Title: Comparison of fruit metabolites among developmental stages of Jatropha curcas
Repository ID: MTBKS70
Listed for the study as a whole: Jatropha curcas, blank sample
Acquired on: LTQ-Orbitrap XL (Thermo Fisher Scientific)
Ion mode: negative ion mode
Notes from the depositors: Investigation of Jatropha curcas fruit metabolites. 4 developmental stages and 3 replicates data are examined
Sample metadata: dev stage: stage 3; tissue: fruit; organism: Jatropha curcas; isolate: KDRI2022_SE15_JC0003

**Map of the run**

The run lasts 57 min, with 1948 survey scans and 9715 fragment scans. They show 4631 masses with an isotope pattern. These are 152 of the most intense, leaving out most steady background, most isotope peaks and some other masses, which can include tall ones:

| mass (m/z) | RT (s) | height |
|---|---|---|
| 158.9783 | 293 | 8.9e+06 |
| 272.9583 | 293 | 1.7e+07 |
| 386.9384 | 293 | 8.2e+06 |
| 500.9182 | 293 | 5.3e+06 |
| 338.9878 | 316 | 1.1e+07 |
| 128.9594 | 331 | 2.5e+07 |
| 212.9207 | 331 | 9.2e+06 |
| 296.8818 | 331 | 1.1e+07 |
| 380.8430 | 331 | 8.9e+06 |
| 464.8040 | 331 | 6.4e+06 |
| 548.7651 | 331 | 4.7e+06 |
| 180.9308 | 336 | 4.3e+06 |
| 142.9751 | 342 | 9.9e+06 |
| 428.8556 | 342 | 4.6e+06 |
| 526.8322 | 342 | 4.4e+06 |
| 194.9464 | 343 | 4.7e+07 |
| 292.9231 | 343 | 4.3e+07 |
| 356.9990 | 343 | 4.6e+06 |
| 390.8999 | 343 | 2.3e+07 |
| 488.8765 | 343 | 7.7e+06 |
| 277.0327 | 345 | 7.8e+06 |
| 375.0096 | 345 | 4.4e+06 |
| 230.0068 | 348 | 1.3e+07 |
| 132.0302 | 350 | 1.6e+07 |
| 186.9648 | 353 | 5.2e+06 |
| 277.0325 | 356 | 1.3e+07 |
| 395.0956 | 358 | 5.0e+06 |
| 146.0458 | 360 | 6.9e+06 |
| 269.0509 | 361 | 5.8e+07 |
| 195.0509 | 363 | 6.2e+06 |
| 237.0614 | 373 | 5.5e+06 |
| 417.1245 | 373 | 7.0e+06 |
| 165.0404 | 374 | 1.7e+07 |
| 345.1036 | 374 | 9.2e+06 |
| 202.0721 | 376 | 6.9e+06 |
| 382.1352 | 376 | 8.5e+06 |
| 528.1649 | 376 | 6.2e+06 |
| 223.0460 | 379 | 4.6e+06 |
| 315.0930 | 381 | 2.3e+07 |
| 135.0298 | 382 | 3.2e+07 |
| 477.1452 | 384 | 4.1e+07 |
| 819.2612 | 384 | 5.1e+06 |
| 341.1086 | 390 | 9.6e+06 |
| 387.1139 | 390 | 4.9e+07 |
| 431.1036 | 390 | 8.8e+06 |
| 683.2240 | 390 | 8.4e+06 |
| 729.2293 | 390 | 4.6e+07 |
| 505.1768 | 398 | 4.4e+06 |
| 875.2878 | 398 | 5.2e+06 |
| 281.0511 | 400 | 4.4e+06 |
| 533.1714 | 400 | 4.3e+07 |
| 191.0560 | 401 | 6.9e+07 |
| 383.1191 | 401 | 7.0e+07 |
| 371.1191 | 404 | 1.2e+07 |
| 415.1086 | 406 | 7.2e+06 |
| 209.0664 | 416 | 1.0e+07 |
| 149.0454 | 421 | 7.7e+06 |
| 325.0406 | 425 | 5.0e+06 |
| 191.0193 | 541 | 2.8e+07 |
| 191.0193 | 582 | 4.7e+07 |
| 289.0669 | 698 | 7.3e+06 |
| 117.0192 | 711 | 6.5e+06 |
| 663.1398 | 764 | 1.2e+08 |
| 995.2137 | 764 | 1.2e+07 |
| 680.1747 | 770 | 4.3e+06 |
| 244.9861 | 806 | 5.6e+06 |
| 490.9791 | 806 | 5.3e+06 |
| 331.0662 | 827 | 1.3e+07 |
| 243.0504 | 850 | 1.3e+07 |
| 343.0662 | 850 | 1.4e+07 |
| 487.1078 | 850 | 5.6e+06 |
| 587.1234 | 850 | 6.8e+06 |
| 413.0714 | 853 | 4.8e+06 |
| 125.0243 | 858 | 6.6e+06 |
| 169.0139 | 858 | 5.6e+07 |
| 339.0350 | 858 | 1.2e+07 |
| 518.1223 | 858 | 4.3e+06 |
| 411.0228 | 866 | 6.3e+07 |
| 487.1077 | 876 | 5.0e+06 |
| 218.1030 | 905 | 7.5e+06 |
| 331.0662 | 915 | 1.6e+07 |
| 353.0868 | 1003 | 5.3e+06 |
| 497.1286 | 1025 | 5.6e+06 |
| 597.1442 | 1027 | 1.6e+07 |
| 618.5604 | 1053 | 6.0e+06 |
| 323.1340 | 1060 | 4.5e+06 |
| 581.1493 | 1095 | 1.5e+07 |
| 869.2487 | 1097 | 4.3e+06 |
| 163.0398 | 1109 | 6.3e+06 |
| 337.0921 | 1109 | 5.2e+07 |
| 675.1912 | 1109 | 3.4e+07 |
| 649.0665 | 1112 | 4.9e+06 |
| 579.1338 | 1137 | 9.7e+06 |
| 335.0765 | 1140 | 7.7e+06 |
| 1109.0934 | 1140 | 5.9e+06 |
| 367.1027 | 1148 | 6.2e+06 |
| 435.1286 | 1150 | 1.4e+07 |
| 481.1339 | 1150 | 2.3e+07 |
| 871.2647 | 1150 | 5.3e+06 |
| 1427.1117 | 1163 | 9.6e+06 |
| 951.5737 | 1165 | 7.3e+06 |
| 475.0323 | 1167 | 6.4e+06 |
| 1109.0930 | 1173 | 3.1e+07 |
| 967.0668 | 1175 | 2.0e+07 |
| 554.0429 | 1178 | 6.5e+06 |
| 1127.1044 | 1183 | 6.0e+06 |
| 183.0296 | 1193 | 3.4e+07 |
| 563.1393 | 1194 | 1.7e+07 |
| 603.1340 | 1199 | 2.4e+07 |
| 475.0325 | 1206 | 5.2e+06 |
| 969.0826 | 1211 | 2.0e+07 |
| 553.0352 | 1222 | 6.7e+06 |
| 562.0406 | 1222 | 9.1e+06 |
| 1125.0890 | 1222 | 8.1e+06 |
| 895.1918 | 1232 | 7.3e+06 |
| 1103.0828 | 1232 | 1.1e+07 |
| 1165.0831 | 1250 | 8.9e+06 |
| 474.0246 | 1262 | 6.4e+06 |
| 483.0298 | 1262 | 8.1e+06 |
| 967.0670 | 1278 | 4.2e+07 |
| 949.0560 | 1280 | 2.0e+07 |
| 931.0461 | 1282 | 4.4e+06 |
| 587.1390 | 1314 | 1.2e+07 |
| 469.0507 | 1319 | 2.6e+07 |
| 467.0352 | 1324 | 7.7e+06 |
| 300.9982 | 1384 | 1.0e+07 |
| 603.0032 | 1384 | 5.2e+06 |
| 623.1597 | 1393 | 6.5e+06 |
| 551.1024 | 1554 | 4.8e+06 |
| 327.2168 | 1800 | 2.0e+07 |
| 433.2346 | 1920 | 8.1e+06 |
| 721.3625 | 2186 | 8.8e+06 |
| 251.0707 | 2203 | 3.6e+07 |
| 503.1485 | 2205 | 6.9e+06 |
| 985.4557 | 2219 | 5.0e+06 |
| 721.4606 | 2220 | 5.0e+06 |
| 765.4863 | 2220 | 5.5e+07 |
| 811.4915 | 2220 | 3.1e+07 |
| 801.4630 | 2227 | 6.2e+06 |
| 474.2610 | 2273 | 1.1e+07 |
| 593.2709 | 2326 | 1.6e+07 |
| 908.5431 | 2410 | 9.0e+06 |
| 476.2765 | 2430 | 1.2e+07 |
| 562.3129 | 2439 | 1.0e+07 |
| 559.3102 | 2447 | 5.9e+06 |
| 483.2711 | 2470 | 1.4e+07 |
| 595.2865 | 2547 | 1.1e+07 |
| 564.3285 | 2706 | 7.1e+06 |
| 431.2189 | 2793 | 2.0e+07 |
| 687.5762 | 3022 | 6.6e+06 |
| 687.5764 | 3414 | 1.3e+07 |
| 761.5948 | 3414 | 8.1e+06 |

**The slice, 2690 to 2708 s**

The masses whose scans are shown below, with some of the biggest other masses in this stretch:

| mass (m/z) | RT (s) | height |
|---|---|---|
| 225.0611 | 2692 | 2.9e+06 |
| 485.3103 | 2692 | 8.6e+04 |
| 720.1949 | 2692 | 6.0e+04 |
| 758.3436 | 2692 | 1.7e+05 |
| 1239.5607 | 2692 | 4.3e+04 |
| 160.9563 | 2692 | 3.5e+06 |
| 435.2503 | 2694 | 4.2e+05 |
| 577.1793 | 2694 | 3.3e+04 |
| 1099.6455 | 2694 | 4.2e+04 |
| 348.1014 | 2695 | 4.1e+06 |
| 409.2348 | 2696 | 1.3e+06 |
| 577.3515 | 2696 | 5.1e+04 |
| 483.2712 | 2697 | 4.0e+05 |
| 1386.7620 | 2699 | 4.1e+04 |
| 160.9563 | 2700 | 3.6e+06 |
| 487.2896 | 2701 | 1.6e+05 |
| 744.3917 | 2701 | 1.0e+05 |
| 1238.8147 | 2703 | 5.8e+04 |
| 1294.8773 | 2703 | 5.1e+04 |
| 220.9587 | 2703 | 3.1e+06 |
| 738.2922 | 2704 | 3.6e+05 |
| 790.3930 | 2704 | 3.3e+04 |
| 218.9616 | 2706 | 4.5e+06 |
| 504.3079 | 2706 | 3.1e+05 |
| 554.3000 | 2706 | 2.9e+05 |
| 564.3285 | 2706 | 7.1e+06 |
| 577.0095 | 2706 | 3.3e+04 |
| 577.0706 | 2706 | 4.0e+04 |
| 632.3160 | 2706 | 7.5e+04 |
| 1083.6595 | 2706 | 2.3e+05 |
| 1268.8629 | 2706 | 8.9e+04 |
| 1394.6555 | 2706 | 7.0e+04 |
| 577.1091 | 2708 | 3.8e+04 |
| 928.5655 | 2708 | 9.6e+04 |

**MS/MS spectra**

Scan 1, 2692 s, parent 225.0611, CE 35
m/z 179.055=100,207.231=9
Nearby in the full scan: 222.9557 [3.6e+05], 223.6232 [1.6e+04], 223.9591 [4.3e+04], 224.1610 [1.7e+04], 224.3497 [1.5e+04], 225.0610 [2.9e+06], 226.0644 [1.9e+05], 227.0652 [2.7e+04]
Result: Losses from the precursor: CH2O2 to 179.055. Best ion formula, uncertain: C7H13O8-.

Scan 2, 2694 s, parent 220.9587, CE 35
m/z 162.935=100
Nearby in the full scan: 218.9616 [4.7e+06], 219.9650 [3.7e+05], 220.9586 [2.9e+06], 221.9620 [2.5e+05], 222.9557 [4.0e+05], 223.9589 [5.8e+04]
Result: Tentatively 2,4-Dichlorophenoxyacetic acid, O=C(O)COc1ccc(Cl)cc1Cl (C8H6Cl2O3, [M-H]-). Likely class: Benzene and substituted derivatives. What was isolated is the M+2 isotope of that ion.

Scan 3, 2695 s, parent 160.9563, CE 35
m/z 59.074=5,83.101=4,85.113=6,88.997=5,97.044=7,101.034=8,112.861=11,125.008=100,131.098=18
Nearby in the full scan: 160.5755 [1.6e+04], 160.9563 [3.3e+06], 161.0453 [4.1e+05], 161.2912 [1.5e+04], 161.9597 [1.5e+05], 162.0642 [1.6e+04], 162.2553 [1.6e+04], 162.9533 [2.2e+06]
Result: The ion is C6H3Cl2O-. This scan alone may not settle the call. Some main peaks are unassigned, so the spectrum may be mixed.

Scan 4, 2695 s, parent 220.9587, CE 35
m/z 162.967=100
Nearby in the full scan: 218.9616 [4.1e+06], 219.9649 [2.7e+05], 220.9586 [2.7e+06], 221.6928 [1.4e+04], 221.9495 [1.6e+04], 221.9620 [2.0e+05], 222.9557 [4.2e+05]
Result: Best ion formula, uncertain: C8H5Cl2O3-. What was isolated is the M+2 isotope of that ion.

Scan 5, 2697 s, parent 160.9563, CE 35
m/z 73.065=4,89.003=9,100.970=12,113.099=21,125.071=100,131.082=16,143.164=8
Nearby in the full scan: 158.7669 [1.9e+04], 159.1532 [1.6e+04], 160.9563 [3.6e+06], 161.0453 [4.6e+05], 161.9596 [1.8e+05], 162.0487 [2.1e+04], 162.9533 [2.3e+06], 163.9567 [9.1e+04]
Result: The ion is C6H3Cl2O-. This scan alone may not settle the call. Some main peaks are unassigned, so the spectrum may be mixed.

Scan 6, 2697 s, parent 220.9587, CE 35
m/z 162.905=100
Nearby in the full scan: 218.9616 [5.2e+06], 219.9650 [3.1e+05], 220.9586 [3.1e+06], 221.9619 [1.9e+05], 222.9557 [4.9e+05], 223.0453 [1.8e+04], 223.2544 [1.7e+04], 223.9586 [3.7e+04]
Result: Best ion formula, uncertain: C8H5Cl2O3-. What was isolated is the M+2 isotope of that ion.

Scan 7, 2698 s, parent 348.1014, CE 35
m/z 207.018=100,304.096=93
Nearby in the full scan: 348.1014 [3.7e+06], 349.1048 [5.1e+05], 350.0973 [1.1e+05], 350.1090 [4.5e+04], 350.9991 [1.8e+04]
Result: Best ion formula, uncertain: C16H18N3O4S-. This scan alone may not settle the call. Some main peaks are unassigned, so the spectrum may be mixed.

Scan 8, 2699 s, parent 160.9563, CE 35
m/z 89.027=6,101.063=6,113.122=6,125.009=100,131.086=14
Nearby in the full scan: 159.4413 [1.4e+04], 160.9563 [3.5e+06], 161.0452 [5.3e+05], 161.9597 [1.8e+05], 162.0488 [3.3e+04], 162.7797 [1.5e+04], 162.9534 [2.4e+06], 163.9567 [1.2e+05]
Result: The ion is C6H3Cl2O-. This scan alone may not settle the call. Some main peaks are unassigned, so the spectrum may be mixed.

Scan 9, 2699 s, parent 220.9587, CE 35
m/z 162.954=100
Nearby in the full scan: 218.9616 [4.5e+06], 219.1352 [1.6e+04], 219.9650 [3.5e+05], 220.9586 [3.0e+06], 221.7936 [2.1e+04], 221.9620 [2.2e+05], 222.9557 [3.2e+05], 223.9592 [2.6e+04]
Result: The ion is C8H5Cl2O3-. What was isolated is the M+2 isotope of that ion.

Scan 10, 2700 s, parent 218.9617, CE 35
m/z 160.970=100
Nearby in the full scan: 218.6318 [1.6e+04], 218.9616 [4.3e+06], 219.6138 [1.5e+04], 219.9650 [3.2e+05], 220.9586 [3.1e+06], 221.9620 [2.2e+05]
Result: Best ion formula, uncertain: C8H5Cl2O3-. Some main peaks are unassigned, so the spectrum may be mixed.

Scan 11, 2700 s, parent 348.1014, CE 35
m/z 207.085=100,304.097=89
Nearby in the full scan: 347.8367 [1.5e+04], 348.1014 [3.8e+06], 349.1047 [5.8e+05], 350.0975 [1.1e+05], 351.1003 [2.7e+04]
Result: Tentatively Ampicillin, CC1(C)SC2C(NC(=O)C(N)c3ccccc3)C(=O)N2C1C(=O)O or a related isomer (C16H19N3O4S, [M-H]-). This scan alone may not settle the call.

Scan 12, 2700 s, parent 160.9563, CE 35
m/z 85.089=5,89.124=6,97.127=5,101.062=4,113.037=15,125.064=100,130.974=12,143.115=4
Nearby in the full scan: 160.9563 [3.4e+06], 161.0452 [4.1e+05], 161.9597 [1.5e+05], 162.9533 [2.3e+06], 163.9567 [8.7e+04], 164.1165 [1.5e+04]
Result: The ion is C6H3Cl2O-. This scan alone may not settle the call. Some main peaks are unassigned, so the spectrum may be mixed.

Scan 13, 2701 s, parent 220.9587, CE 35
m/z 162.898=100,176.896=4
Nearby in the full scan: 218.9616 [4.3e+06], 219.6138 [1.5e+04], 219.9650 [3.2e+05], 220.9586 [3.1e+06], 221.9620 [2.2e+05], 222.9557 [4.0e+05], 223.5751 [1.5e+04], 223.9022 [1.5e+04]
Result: Best ion formula, uncertain: C8H5Cl2O3-. What was isolated is the M+2 isotope of that ion.

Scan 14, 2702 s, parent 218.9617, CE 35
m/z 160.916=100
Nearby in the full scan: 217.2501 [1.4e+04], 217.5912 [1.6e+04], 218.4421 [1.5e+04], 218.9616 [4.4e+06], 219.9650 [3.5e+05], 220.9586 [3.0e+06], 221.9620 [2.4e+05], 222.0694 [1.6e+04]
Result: Best ion formula, uncertain: C8H5Cl2O3-. This scan alone may not settle the call. Some main peaks are unassigned, so the spectrum may be mixed.

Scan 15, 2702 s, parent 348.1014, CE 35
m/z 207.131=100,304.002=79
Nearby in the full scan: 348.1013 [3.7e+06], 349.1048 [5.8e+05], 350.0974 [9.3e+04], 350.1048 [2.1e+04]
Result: Best ion formula, uncertain: C16H18N3O4S-. This scan alone may not settle the call. Some main peaks are unassigned, so the spectrum may be mixed.

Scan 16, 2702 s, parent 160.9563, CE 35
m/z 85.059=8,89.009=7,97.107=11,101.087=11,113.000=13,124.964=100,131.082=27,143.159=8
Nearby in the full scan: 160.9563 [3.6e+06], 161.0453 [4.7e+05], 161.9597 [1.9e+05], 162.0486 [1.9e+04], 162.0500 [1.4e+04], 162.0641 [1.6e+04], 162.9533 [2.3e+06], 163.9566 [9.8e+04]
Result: Best ion formula, uncertain: C6H3Cl2O-. This scan alone may not settle the call. Some main peaks are unassigned, so the spectrum may be mixed.

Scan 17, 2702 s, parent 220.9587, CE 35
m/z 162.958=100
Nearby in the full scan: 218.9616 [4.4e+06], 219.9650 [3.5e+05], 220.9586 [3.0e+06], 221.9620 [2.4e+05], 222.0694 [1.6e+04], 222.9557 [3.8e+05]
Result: The ion is C8H5Cl2O3-. What was isolated is the M+2 isotope of that ion.

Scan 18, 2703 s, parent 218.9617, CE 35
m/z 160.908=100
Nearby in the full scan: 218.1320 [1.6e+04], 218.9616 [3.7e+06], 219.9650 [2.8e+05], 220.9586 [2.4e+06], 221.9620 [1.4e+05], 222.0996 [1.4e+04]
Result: Best ion formula, uncertain: C8H5Cl2O3-. This scan alone may not settle the call. Some main peaks are unassigned, so the spectrum may be mixed.

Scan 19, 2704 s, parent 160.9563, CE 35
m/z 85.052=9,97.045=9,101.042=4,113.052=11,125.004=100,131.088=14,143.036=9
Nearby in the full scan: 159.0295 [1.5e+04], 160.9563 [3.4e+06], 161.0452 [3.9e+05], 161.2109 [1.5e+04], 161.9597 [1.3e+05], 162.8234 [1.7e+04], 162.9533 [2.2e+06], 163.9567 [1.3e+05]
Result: Best ion formula, uncertain: C6H3Cl2O-. This scan alone may not settle the call. Some main peaks are unassigned, so the spectrum may be mixed.

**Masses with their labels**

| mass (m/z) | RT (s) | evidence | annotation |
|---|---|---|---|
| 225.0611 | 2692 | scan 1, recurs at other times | tentatively C7H13O8- (perhaps background, or a peak's tail) |
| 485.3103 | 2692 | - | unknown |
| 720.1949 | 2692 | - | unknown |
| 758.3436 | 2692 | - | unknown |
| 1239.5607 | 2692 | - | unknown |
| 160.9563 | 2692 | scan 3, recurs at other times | probably C6H3Cl2O- (the spectrum may be mixed) (perhaps background, or a peak's tail) |
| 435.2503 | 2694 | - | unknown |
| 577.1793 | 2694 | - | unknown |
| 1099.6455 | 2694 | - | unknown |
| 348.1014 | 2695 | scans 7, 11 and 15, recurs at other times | tentatively Ampicillin or an isomer, C16H19N3O4S [M-H]- (perhaps background, or a peak's tail) |
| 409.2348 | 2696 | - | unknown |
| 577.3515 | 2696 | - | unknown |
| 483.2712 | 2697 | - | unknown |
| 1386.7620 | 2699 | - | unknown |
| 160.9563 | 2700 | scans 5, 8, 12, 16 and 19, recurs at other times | probably C6H3Cl2O- (the spectrum may be mixed) (perhaps background, or a peak's tail) |
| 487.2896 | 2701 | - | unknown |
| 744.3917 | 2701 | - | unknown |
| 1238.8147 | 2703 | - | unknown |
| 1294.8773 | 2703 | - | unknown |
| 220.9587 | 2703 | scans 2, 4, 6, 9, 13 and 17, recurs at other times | perhaps an isotope peak of C8H5Cl2O3- (perhaps background, or a peak's tail) |
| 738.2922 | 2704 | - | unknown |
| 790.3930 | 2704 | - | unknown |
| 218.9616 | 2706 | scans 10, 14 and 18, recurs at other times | tentatively C8H5Cl2O3- (the spectrum may be mixed) (perhaps background, or a peak's tail) |
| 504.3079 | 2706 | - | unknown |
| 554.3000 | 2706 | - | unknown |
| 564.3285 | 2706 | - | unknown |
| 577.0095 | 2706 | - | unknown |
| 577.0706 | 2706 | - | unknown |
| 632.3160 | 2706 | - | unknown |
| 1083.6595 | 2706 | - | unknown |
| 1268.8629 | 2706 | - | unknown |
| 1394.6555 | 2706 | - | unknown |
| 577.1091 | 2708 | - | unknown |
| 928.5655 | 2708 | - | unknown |